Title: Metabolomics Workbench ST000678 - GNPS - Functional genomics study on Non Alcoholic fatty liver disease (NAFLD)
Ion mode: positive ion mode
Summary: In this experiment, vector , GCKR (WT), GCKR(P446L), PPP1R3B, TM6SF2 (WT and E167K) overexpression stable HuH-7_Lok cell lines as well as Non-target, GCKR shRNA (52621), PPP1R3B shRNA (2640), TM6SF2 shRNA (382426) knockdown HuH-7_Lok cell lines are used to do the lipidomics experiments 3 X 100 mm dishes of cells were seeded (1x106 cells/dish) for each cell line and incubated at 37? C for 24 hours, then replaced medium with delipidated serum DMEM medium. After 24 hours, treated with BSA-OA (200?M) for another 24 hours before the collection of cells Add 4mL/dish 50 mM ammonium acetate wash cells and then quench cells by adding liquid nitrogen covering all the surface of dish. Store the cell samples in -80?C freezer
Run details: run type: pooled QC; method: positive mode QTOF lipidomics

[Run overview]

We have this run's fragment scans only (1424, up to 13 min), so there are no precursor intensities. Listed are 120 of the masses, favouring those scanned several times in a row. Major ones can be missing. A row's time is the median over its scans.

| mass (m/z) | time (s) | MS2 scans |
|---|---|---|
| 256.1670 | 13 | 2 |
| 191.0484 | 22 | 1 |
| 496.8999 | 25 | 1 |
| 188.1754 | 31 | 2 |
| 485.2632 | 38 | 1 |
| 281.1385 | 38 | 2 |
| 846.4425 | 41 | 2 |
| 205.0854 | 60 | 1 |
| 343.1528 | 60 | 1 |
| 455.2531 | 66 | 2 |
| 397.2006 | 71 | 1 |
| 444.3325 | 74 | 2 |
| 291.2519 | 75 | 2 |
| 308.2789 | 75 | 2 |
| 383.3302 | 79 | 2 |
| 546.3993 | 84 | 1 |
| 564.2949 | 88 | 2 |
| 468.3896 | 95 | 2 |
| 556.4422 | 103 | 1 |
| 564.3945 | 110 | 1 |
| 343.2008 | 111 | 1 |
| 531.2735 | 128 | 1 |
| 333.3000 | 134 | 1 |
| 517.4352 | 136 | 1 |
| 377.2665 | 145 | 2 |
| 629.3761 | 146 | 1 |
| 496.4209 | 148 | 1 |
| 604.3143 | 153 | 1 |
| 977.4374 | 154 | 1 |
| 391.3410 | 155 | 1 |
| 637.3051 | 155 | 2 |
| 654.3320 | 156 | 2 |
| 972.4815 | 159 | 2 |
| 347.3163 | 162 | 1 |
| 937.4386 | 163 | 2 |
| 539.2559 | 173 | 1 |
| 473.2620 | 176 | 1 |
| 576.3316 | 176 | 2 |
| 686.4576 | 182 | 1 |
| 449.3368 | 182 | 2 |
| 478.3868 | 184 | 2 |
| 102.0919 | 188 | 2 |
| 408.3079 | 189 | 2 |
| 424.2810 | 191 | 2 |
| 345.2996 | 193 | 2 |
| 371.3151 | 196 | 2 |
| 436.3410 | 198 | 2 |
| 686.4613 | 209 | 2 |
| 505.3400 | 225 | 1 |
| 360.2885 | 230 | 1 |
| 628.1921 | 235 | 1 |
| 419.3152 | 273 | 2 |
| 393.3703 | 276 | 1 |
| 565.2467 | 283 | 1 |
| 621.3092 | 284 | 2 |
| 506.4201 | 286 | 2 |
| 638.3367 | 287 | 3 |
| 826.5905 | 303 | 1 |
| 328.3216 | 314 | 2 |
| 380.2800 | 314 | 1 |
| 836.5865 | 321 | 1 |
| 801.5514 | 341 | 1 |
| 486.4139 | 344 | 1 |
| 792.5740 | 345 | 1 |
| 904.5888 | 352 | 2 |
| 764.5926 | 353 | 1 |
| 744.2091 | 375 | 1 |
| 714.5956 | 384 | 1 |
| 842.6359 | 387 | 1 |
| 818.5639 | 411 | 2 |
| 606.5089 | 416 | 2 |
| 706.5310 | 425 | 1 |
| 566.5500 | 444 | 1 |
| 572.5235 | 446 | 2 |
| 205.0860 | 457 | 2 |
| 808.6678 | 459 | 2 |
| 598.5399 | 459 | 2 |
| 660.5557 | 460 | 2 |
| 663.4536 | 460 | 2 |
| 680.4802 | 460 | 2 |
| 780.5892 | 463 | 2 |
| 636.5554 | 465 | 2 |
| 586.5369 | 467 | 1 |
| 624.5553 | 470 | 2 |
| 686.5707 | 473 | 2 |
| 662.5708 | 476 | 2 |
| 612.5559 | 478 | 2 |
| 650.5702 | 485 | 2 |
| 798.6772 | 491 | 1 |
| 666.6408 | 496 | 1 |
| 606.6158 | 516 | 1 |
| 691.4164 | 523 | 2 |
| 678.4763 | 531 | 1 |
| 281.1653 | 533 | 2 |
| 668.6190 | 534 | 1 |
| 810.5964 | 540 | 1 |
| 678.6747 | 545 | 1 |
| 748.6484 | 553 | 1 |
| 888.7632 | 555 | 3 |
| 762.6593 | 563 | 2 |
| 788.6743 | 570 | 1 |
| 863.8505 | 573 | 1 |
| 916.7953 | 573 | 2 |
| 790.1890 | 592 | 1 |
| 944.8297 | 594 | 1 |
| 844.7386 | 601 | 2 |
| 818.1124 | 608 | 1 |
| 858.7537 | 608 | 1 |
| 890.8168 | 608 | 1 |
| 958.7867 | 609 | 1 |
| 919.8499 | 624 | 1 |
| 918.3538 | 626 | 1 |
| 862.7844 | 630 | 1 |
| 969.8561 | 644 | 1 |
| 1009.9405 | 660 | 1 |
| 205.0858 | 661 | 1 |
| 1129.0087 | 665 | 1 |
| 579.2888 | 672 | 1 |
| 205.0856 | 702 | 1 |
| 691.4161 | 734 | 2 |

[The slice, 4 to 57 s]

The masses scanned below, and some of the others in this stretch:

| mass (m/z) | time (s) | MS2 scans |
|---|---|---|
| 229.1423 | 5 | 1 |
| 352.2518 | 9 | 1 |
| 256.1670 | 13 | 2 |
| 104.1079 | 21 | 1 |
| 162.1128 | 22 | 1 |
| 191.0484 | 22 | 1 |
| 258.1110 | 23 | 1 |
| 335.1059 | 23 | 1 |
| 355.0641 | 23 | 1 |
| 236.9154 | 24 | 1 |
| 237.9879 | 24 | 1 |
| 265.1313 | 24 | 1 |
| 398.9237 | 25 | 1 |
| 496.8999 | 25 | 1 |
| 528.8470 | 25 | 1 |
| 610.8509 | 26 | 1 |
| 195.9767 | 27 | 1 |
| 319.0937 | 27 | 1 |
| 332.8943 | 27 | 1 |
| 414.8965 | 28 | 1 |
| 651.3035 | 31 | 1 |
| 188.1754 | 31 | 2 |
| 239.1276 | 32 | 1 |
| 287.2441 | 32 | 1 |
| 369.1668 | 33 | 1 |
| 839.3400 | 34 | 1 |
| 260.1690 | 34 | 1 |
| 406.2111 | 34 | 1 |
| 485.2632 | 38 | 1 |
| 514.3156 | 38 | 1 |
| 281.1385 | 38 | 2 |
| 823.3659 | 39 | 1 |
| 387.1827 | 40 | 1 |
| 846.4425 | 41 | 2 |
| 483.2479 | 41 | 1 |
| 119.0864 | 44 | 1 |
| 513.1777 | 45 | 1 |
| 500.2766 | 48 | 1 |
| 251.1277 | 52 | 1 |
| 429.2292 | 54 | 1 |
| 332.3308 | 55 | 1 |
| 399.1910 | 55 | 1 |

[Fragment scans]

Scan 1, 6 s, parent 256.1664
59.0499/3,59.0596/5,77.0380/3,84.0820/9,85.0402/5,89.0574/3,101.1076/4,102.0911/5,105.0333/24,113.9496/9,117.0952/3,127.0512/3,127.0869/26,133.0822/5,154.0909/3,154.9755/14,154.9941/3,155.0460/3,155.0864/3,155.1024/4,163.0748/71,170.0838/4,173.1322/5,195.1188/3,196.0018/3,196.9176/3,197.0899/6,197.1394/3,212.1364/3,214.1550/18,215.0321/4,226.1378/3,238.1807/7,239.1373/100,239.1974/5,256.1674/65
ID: Neutral losses: C2H2O to 214.1550. Small ions: 127.0869 C6H11N2O+, 85.0402 C3H5N2O+, 59.0596 C2H7N2+. Formula: undetermined. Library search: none.

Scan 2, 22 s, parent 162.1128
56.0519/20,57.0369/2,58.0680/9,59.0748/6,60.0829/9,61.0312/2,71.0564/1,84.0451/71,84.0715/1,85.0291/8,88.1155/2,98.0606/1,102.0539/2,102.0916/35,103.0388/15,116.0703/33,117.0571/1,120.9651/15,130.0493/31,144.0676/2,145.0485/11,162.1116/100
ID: Composition C7H16NO3+; not identified further. A better scan would help confirm this. Confidence 0.96.
Assigned peaks:
- 84.0451 C4H6NO+
- 85.0291 C4H5O2+
- 102.0916 C5H12NO+ loss of C2H4O2
- 103.0388 C4H7O3+ loss of C3H9N
- 116.0703 C5H10NO2+ loss of C2H6O
- 162.1116 precursor

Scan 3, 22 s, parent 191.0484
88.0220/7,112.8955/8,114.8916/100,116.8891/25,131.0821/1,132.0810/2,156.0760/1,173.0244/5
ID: Composition C6H11N2O3S+; not identified further. A better scan would help confirm this. Some main peaks are unassigned, so the spectrum may be mixed.

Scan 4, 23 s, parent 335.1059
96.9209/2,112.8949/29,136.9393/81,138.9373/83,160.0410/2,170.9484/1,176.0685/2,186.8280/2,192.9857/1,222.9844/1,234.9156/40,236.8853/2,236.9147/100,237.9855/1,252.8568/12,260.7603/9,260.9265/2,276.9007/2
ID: Best ion formula, uncertain: C16H19N2O4S+. Some main peaks are unassigned, so the spectrum may be mixed.

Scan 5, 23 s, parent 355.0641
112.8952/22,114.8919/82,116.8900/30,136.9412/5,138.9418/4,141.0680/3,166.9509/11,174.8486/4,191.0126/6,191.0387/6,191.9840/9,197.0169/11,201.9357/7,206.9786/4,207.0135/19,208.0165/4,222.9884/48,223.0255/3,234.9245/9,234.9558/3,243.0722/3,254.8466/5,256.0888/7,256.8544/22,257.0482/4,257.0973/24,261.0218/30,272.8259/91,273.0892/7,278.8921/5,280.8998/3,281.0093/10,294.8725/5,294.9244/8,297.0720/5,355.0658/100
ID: Likely inorganic or metal-containing ion. Confidence 0.80.

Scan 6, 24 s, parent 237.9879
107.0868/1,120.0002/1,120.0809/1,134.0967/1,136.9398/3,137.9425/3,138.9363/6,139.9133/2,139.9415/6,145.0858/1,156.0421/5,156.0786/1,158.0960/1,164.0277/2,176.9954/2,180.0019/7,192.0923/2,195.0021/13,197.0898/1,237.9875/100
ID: Formula: undetermined. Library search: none.

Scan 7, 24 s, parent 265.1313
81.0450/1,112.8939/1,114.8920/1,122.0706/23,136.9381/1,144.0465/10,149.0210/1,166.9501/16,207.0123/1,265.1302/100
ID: Small ions: 81.0450 C4H5N2+. Formula: undetermined. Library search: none.

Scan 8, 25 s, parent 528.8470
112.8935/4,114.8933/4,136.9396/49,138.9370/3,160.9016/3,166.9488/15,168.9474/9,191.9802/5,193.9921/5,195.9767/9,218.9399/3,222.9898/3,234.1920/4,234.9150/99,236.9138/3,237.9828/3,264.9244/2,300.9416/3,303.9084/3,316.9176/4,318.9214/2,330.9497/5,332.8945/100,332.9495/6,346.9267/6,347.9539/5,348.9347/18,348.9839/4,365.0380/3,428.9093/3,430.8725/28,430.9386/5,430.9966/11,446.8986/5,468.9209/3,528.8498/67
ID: Likely inorganic or metal-containing ion. Confidence 0.80.

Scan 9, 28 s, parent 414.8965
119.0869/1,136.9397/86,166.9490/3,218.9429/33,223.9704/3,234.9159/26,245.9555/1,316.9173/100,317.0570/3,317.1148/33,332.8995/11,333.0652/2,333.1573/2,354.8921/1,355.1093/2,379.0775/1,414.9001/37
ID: Likely inorganic or metal-containing ion. Confidence 0.80.

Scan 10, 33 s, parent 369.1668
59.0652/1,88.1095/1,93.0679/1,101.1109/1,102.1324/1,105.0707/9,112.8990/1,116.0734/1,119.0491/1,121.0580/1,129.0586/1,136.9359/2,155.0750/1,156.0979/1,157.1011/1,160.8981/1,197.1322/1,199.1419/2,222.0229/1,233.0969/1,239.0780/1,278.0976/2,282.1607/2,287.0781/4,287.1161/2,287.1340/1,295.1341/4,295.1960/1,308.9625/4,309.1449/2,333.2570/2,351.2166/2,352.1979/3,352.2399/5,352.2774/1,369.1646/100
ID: Neutral losses: C2H4O2 to 309.1449. Small ions: 157.1011 C12H13+. Formula: undetermined. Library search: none.

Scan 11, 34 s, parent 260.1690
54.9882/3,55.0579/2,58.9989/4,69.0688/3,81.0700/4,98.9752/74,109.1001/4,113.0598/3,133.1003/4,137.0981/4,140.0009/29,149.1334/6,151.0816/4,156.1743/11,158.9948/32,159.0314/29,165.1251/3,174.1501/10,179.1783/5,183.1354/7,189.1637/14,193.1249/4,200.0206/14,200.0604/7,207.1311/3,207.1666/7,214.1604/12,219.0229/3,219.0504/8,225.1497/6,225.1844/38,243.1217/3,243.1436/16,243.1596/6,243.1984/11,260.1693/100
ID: Small ions: 156.1743 C10H22N+, 81.0700 C6H9+. Formula: undetermined. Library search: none.

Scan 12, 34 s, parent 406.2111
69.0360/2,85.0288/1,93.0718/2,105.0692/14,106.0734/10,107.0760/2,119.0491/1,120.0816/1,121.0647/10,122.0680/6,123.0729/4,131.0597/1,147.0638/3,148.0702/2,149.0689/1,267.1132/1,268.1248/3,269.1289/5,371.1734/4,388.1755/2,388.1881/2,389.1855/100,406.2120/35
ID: Neutral losses: NH3 to 389.1855. Formula candidates: C24H28N3O3+ 0.75. The first would be C24H27N3O3 as [M+H]+. If C24H28N3O3+: assigned product ions: 389.1855 C24H25N2O3+, 269.1289 C16H17N2O2+, 121.0647 C8H9O+, 105.0692 C8H9+. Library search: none.

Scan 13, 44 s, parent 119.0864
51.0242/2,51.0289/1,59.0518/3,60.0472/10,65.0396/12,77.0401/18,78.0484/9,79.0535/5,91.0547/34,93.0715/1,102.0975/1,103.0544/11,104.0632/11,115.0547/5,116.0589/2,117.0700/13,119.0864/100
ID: Neutral losses: C2H4 to 91.0547, C3H6 to 77.0401. Small ions: 117.0700 C9H9+, 103.0544 C8H7+, 91.0547 C7H7+, 79.0535 C6H7+. Formula: undetermined. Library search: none.

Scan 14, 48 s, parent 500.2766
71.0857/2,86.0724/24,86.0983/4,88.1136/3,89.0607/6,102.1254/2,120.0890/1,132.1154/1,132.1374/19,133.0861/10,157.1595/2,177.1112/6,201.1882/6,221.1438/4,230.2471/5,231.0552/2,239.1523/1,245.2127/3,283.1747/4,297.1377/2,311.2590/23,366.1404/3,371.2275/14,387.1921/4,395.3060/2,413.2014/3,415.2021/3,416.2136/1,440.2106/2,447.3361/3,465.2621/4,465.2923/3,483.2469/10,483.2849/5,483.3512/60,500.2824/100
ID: Small ions: 133.0861 C6H13O3+, 132.1374 C7H18NO+. Formula: undetermined. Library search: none.

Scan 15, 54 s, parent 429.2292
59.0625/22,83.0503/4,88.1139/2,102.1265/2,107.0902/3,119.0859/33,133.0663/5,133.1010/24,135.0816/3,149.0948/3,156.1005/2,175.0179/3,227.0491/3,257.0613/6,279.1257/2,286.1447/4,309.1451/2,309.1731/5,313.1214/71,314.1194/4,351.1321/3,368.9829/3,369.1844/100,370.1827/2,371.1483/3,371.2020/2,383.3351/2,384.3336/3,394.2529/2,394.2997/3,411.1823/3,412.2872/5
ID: Small ions: 133.1010 C10H13+, 119.0859 C9H11+. Formula: undetermined. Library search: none.

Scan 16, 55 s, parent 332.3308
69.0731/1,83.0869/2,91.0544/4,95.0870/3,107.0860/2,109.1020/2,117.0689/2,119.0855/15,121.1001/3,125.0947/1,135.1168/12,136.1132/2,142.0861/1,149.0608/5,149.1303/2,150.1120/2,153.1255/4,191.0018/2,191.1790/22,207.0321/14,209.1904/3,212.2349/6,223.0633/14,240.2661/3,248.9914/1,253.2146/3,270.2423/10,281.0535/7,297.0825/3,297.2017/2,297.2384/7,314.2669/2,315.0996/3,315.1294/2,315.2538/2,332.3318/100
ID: Composition C23H42N+; not identified further. A better scan would help confirm this.

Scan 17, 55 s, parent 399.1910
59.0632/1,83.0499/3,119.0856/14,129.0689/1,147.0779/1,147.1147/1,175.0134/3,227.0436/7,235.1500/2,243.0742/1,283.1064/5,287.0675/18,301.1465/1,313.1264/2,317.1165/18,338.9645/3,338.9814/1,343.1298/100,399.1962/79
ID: Formula candidates: C22H27N2O5+ 0.77. The first would be C22H26N2O5 as [M+H]+. If C22H27N2O5+: peaks explained: 343.1298 C18H19N2O5+, 317.1165 C21H17O3+, 283.1064 C16H15N2O3+, 227.0436 C12H7N2O3+, 119.0856 C9H11+. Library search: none. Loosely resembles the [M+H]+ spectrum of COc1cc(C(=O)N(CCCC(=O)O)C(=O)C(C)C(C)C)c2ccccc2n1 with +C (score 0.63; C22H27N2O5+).

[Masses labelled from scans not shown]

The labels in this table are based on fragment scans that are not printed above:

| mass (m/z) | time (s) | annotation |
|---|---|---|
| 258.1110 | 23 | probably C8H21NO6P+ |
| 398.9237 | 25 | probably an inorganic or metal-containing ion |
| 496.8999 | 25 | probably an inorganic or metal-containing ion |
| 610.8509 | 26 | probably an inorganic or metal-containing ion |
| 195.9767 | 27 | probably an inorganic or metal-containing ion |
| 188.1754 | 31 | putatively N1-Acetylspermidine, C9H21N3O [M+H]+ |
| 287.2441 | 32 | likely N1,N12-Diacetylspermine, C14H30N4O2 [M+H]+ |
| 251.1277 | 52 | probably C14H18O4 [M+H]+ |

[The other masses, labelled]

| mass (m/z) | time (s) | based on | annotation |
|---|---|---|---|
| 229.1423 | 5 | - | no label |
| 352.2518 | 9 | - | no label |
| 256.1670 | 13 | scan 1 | no label |
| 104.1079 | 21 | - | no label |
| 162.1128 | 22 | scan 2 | probably C7H16NO3+ |
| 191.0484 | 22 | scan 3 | probably C6H11N2O3S+ (the spectrum may be mixed) |
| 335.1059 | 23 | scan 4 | tentatively C16H19N2O4S+ (the spectrum may be mixed) |
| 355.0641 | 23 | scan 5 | probably an inorganic or metal-containing ion |
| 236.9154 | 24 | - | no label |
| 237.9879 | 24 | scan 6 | no label |
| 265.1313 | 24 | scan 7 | no label |
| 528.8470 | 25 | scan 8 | probably an inorganic or metal-containing ion |
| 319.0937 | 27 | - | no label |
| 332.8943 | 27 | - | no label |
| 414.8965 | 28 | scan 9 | probably an inorganic or metal-containing ion |
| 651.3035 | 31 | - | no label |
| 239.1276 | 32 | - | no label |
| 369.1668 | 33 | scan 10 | no label |
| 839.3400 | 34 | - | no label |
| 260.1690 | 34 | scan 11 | no label |
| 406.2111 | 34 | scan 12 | no label |
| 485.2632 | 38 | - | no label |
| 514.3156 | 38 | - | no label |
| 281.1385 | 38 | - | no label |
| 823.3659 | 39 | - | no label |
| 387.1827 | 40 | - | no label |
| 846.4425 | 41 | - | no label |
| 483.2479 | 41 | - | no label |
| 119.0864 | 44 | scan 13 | no label |
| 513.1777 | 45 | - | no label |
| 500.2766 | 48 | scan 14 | no label |
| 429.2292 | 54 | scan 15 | no label |
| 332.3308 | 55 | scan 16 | probably C23H42N+ |
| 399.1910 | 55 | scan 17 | no label |